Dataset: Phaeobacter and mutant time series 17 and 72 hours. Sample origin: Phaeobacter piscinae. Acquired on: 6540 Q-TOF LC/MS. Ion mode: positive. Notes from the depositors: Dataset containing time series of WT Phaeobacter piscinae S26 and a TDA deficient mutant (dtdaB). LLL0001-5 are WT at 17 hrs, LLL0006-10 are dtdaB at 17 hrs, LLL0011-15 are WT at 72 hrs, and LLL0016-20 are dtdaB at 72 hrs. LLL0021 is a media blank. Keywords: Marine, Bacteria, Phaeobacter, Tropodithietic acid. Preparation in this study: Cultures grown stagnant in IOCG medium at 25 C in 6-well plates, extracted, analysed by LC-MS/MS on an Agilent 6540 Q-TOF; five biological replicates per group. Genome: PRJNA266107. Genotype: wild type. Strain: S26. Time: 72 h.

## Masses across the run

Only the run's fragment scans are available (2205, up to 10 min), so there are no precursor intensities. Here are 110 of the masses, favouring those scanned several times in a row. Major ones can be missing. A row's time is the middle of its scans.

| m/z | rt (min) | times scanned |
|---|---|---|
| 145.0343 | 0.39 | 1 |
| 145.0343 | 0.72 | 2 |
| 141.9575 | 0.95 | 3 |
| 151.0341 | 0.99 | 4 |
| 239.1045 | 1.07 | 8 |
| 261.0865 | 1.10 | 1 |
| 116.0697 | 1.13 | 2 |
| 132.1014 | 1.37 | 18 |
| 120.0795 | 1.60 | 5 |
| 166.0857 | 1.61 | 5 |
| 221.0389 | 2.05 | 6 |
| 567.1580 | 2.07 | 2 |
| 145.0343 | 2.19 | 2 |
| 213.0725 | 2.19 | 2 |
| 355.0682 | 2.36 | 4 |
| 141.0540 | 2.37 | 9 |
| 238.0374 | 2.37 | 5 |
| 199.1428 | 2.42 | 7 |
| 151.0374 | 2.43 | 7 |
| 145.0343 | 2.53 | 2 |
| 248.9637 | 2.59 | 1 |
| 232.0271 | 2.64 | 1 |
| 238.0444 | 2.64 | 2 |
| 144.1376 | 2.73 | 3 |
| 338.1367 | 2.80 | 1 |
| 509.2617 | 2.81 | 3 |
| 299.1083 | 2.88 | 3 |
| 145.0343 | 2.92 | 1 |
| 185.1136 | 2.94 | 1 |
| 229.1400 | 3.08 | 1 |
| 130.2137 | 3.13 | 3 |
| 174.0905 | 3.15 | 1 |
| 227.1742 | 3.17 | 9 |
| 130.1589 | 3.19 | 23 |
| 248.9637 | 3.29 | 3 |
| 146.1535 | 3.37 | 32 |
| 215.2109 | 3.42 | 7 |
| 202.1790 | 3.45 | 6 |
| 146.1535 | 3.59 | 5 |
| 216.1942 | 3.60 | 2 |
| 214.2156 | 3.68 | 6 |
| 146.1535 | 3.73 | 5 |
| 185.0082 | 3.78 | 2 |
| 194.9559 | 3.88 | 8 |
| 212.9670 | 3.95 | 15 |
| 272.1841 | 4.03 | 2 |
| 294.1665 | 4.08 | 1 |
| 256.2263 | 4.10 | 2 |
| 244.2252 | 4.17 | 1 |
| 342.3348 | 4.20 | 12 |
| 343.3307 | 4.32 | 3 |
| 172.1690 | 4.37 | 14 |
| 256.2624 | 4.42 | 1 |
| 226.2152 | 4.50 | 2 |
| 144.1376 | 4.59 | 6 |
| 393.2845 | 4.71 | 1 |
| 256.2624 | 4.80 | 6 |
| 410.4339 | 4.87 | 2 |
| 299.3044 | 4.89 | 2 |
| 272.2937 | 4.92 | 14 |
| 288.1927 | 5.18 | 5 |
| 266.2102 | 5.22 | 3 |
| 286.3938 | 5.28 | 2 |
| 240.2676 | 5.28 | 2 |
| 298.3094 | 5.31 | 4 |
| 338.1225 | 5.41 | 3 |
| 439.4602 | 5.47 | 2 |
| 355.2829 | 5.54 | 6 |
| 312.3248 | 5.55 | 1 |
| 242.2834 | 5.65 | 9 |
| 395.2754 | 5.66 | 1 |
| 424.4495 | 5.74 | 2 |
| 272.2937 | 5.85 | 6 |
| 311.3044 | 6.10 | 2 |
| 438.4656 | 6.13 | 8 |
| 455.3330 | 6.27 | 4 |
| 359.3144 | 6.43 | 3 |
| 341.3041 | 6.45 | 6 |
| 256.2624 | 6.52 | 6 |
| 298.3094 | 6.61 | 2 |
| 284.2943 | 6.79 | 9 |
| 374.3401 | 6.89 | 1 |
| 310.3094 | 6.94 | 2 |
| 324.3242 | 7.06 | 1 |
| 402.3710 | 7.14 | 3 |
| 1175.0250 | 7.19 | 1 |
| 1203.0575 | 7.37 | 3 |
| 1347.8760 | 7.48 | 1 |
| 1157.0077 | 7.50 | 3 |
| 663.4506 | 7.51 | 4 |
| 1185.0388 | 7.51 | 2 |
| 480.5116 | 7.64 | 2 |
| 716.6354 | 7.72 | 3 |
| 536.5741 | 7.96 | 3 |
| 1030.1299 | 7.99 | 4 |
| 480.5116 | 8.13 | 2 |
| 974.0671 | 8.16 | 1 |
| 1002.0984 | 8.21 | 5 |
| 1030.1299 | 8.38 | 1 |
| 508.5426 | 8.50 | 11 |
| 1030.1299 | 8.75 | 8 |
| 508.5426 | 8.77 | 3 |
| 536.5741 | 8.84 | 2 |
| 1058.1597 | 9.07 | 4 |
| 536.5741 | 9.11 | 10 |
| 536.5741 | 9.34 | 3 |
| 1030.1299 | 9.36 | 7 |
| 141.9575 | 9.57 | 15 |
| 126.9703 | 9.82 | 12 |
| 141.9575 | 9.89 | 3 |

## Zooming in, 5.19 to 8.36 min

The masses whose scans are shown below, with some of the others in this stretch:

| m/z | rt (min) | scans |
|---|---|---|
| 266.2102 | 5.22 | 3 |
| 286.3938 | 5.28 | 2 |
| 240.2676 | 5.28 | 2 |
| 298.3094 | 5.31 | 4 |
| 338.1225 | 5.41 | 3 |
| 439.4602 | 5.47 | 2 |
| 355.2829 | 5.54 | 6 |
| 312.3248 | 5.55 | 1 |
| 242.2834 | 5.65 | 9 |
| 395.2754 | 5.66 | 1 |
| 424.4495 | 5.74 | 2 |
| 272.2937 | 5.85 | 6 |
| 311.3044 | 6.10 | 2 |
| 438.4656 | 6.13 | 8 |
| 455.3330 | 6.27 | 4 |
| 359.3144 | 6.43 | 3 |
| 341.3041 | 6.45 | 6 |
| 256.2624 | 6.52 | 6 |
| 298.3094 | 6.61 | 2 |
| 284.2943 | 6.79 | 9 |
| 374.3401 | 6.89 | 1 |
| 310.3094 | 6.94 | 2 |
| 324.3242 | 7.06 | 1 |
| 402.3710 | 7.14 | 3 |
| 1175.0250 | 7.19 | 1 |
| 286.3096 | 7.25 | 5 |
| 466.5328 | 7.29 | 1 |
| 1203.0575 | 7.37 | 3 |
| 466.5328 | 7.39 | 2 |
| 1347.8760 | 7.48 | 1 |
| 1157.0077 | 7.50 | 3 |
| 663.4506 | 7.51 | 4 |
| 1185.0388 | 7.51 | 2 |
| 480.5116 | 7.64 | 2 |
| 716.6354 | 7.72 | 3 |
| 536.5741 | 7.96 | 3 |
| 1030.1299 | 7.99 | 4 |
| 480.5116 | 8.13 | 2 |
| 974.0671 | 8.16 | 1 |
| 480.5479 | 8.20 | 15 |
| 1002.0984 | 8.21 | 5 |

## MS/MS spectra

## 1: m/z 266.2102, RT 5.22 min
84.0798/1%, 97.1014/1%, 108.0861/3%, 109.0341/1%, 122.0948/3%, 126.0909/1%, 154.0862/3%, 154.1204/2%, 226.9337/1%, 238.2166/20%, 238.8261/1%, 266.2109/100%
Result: Tentative composition C16H28NO2+. Estimated probability 0.74.
Annotated peaks:
  266.2109: C16H28NO2+ precursor
  238.2166: C15H28NO+
  154.0862: C8H12NO2+
  126.0909: C7H12NO+
  97.1014: C7H13+
Ranked candidates for C16H29NO3 [M+H-H2O]+:
  CC(C)CN(CC(C)C)C(=O)C1CCCCC1C(=O)O: 0.20
  something else: 0.80

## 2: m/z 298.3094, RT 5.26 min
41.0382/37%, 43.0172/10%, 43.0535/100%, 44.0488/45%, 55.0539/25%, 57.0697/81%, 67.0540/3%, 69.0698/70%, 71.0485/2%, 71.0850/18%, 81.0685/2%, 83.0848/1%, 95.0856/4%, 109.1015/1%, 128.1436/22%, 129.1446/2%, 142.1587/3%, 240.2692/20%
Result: Ion C19H40NO+, likely [M+H]+ of C19H39NO; structure open. Estimated probability 0.94.
Annotated peaks:
  240.2692: C16H34N+
  128.1436: C8H18N+
  71.0850: C5H11+
  69.0698: C5H9+
  57.0697: C4H9+
  55.0539: C4H7+
  44.0488: C2H6N+
  43.0535: C3H7+
  43.0172: C2H3O+
  41.0382: C3H5+

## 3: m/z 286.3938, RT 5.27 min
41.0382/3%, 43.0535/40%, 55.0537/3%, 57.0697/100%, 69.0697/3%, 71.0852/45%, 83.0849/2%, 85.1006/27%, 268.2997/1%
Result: Fragments with one fitting formula: 85.1006 C6H13+, 71.0852 C5H11+, 57.0697 C4H9+, 43.0535 C3H7+.

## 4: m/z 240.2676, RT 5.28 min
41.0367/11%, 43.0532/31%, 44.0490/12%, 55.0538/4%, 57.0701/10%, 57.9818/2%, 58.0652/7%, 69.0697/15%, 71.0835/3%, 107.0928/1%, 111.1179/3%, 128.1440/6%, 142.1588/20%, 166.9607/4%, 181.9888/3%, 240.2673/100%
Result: The ion is C16H34N+. Estimated probability 1.00.
Annotated peaks:
  240.2673: C16H34N+ precursor
  142.1588: C9H20N+
  128.1440: C8H18N+
  69.0697: C5H9+
  58.0652: C3H8N+
  57.0701: C4H9+
  55.0538: C4H7+
  44.0490: C2H6N+
  43.0532: C3H7+

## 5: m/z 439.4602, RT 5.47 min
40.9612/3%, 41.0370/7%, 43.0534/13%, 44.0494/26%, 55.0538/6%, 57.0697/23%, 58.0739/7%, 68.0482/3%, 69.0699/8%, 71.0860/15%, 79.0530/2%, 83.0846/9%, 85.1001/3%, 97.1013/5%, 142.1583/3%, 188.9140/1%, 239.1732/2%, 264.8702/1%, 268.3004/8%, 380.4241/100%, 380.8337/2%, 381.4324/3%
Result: Ion C28H59N2O+, likely [M+H]+ of C28H58N2O; structure open. Estimated probability 0.98.
Annotated peaks:
  380.4241: C26H54N+
  268.3004: C18H38N+
  97.1013: C7H13+
  83.0846: C6H11+
  71.0860: C5H11+
  69.0699: C5H9+
  57.0697: C4H9+
  55.0538: C4H7+
  44.0494: C2H6N+
  43.0534: C3H7+

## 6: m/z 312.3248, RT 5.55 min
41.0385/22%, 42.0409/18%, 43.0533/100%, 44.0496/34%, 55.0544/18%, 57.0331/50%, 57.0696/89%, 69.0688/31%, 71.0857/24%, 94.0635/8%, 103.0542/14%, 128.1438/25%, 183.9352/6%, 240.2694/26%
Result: Ion C20H42NO+, likely [M+H]+ of C20H41NO; structure open. Estimated probability 0.86.
Annotated peaks:
  240.2694: C16H34N+
  128.1438: C8H18N+
  71.0857: C5H11+
  69.0688: C5H9+
  57.0696: C4H9+
  57.0331: C3H5O+
  55.0544: C4H7+
  44.0496: C2H6N+
  43.0533: C3H7+
  41.0385: C3H5+

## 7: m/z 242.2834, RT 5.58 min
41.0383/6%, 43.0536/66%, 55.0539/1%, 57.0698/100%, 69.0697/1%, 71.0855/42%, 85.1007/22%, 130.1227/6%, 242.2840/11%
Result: The ion is C16H36N+. Estimated probability 1.00.
Annotated peaks:
  242.2840: C16H36N+ precursor
  85.1007: C6H13+
  71.0855: C5H11+
  57.0698: C4H9+
  43.0536: C3H7+
  41.0383: C3H5+

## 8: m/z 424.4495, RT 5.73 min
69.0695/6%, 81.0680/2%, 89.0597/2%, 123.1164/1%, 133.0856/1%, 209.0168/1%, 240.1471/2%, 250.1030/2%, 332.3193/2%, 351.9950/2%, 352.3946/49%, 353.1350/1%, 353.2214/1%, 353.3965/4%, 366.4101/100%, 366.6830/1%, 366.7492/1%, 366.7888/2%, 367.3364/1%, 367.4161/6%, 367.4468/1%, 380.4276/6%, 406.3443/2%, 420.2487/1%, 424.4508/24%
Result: The ion is C28H58NO+. Estimated probability 0.99.
Annotated peaks:
  424.4508: C28H58NO+ precursor
  366.4101: C25H52N+
  352.3946: C24H50N+
  69.0695: C5H9+

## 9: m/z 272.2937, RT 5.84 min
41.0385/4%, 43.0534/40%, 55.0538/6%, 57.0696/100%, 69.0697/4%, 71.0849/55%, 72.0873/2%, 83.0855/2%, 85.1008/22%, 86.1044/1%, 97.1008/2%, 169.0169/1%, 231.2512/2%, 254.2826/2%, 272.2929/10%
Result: The ion is C17H38NO+. Estimated probability 1.00.
Annotated peaks:
  272.2929: C17H38NO+ precursor
  85.1008: C6H13+
  71.0849: C5H11+
  69.0697: C5H9+
  57.0696: C4H9+
  55.0538: C4H7+
  43.0534: C3H7+
  41.0385: C3H5+

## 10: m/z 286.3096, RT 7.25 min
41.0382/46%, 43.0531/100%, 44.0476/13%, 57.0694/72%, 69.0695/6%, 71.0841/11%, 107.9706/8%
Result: The ion is C18H40NO+. Estimated probability 0.93.
Annotated peaks:
  69.0695: C5H9+
  57.0694: C4H9+
  43.0531: C3H7+
  41.0382: C3H5+

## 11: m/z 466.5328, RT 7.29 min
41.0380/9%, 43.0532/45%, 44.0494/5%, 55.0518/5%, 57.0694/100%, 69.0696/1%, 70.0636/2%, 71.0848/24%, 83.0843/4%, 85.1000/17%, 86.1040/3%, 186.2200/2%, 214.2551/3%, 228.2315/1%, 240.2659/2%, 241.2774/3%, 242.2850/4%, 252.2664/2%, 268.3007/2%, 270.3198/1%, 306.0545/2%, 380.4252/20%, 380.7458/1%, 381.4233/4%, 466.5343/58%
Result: The ion is C32H68N+. Estimated probability 1.00.
Annotated peaks:
  466.5343: C32H68N+ precursor
  380.4252: C26H54N+
  242.2850: C16H36N+
  85.1000: C6H13+
  83.0843: C6H11+
  71.0848: C5H11+
  57.0694: C4H9+
  44.0494: C2H6N+
  43.0532: C3H7+
  41.0380: C3H5+

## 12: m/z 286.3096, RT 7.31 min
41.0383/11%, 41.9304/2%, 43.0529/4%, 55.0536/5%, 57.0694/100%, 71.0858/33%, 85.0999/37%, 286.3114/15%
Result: The ion is C18H40NO+. Estimated probability 1.00.
Annotated peaks:
  286.3114: C18H40NO+ precursor
  71.0858: C5H11+
  57.0694: C4H9+
  55.0536: C4H7+
  41.0383: C3H5+

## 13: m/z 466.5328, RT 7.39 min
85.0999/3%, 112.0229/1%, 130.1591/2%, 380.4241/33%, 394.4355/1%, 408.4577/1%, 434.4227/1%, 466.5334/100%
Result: The ion is C32H68N+. Estimated probability 0.95.
Annotated peaks:
  466.5334: C32H68N+ precursor
  380.4241: C26H54N+
  130.1591: C8H20N+
Ranked candidates for C32H68N [M]+:
  trihexyl(tetradecyl)azanium, CCCCCCCCCCCCCC[N+](CCCCCC)(CCCCCC)CCCCCC: 0.12
  didecyl(dihexyl)azanium, CCCCCCCCCC[N+](CCCCCC)(CCCCCC)CCCCCCCCCC: 0.03
  something else: 0.85

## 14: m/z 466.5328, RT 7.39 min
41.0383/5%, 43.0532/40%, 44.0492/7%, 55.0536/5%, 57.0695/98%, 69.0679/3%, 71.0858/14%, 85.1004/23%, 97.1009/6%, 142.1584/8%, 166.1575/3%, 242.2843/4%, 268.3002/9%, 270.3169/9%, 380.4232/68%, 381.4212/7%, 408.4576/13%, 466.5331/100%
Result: The ion is C32H68N+. Estimated probability 1.00.
Annotated peaks:
  466.5331: C32H68N+ precursor
  408.4576: C28H58N+
  380.4232: C26H54N+
  270.3169: C18H40N+
  268.3002: C18H38N+
  142.1584: C9H20N+
  97.1009: C7H13+
  85.1004: C6H13+
  71.0858: C5H11+
  57.0695: C4H9+
  55.0536: C4H7+
  44.0492: C2H6N+
  43.0532: C3H7+
  41.0383: C3H5+

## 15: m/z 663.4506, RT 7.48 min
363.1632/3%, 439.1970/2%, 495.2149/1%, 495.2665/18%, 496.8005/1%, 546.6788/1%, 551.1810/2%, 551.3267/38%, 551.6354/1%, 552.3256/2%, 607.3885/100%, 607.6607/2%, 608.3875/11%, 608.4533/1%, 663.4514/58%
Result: Formula C42H63O4P, ion [M+H]+. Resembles Tris(2,4-di-tert-butylphenyl)phosphate (CC(C)(C)c1ccc(OP(=O)(Oc2ccc(C(C)(C)C)cc2C(C)(C)C)Oc2ccc(C(C)(C)C)cc2C(C)(C)C)c(C(C)(C)C)c1) but not peak for peak; possibly an isomer.
Annotated peaks:
  663.4514: C42H64O4P+ precursor
  607.3885: C38H56O4P+
  551.3267: C34H48O4P+
  495.2665: C30H40O4P+

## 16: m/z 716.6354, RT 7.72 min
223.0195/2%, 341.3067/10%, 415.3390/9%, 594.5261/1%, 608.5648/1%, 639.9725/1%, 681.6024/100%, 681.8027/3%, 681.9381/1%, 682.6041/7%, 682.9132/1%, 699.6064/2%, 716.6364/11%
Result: Ion C42H86NO7+, likely [M+NH4]+ of C42H82O7; structure open. Estimated probability 0.97.
Annotated peaks:
  716.6364: C42H86NO7+ precursor
  681.6024: C42H81O6+
  415.3390: C24H47O5+
Ranked candidates for C42H82O7 [M+NH4]+:
  CCCCCCCCCCCCCCCCCC(=O)OCC(O)COCC(O)COC(=O)CCCCCCCCCCCCCCCCC: 0.12
  CCCCCCCCCCCCCCCCCC(=O)OCC(COCC(O)CO)OC(=O)CCCCCCCCCCCCCCCCC: 0.07
  CCCCCCCCCCCCCCCCCC(=O)OC(CO)COCC(CO)OC(=O)CCCCCCCCCCCCCCCCC: 0.06
  CCCCCCCCCCCCCCCCCC(=O)OCC(O)COCC(CO)OC(=O)CCCCCCCCCCCCCCCCC: 0.04
  CCCCCCCCCCCCCCCCCC(=O)OCC(COC(=O)CCCCCCCCCCCCCCCCC)OCC(O)CO (in silico): 0.03
  something else: 0.68

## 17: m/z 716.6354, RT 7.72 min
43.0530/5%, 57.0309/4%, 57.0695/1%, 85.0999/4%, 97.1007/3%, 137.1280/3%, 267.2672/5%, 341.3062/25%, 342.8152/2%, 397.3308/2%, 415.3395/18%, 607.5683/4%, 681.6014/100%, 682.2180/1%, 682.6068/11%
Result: Ion C42H86NO7+, likely [M+NH4]+ of C42H82O7; structure open. Estimated probability 0.97. Class: Glycerolipids.
Annotated peaks:
  681.6014: C42H81O6+
  415.3395: C24H47O5+
  341.3062: C21H41O3+
  267.2672: C18H35O+
  85.0999: C6H13+
Ranked candidates for C42H82O7 [M+NH4]+:
  CCCCCCCCCCCCCCCCCC(=O)OCC(O)COCC(O)COC(=O)CCCCCCCCCCCCCCCCC: 0.12
  CCCCCCCCCCCCCCCCCC(=O)OCC(COCC(O)CO)OC(=O)CCCCCCCCCCCCCCCCC: 0.07
  CCCCCCCCCCCCCCCCCC(=O)OC(CO)COCC(CO)OC(=O)CCCCCCCCCCCCCCCCC: 0.06
  CCCCCCCCCCCCCCCCCC(=O)OCC(O)COCC(CO)OC(=O)CCCCCCCCCCCCCCCCC: 0.04
  CCCCCCCCCCCCCCCCCC(=O)OCC(COC(=O)CCCCCCCCCCCCCCCCC)OCC(O)CO (in silico): 0.03
  something else: 0.68

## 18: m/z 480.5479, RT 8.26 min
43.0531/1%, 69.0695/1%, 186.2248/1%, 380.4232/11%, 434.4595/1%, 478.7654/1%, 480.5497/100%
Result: Tentative composition C33H70N+. Estimated probability 0.87.
Annotated peaks:
  480.5497: C33H70N+ precursor
  380.4232: C26H54N+
  69.0695: C5H9+
  43.0531: C3H7+
Ranked candidates for C33H70N [M]+:
  dodecyl(triheptyl)azanium, CCCCCCCCCCCC[N+](CCCCCCC)(CCCCCCC)CCCCCCC: 0.15
  something else: 0.85

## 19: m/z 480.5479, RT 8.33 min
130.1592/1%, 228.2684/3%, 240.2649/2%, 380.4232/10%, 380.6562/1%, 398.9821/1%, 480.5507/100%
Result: Tentative composition C33H70N+. Estimated probability 0.86.
Annotated peaks:
  480.5507: C33H70N+ precursor
  380.4232: C26H54N+
  228.2684: C15H34N+
  130.1592: C8H20N+
Ranked candidates for C33H70N [M]+:
  dodecyl-ethyl-methyl-(2-methylheptadecan-2-yl)azanium, CCCCCCCCCCCCCCCC(C)(C)[N+](C)(CC)CCCCCCCCCCCC: 0.05
  dodecyl(triheptyl)azanium, CCCCCCCCCCCC[N+](CCCCCCC)(CCCCCCC)CCCCCCC: 0.04
  didecyl-heptyl-hexylazanium, CCCCCCCCCC[N+](CCCCCC)(CCCCCCC)CCCCCCCCCC: 0.04
  something else: 0.87

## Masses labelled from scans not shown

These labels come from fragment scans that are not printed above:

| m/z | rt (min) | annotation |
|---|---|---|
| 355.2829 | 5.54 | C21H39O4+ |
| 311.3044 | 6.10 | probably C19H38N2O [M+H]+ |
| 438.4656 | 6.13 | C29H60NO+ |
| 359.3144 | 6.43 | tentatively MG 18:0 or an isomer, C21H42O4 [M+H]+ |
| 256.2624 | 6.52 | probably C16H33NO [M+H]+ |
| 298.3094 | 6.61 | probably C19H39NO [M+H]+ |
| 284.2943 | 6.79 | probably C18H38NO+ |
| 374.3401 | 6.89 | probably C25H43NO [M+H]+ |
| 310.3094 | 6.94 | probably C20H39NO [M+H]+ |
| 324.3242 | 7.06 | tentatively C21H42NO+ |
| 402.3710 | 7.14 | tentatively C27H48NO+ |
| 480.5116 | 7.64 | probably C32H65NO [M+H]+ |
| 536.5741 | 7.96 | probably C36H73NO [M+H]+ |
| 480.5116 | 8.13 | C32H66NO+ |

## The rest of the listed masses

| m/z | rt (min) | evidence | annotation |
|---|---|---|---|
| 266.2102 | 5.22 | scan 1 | tentatively C16H28NO2+ |
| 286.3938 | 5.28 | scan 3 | no label |
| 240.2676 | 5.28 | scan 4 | C16H34N+ |
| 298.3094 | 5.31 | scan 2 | probably C19H39NO [M+H]+ |
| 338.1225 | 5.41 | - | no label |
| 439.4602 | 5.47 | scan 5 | probably C28H58N2O [M+H]+ |
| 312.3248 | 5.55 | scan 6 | probably C20H41NO [M+H]+ |
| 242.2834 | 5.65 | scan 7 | C16H36N+ |
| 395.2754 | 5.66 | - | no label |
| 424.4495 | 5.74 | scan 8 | C28H58NO+ |
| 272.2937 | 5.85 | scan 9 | C17H38NO+ |
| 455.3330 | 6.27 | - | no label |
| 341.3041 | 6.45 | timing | probably [M+H-H2O]+ of the molecule that gives 359.3144 (tentatively MG 18:0 or an isomer) |
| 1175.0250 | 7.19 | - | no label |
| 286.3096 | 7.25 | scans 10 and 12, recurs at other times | C18H40NO+ (perhaps background, or a peak's tail) |
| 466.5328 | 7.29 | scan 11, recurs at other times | C32H68N+ (perhaps background, or a peak's tail) |
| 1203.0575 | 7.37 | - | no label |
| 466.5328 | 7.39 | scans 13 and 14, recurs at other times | C32H68N+ (perhaps background, or a peak's tail) |
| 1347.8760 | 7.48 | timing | probably [2M+Na]+ of the molecule that gives 663.4506 (tentatively Tris(2,4-di-tert-butylphenyl)phosphate or an isomer), usually a lab contaminant |
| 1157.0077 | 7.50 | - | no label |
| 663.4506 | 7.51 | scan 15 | tentatively Tris(2,4-di-tert-butylphenyl)phosphate or an isomer, C42H63O4P [M+H]+, usually a lab contaminant |
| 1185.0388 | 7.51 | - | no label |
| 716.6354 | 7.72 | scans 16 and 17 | probably C42H82O7 [M+NH4]+ |
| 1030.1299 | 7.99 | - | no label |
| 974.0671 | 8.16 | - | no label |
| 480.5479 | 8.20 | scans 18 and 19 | tentatively C33H70N+ |
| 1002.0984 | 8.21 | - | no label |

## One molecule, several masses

- At 6.43 min, 2 masses probably come from one molecule, tentatively MG 18:0 or an isomer (C21H42O4): 359.3144 [M+H]+ and 341.3041 [M+H-H2O]+.
- At 7.51 min, 2 masses probably come from one molecule, tentatively Tris(2,4-di-tert-butylphenyl)phosphate or an isomer (C42H63O4P), usually a lab contaminant: 663.4506 [M+H]+ and 1347.8760 [2M+Na]+.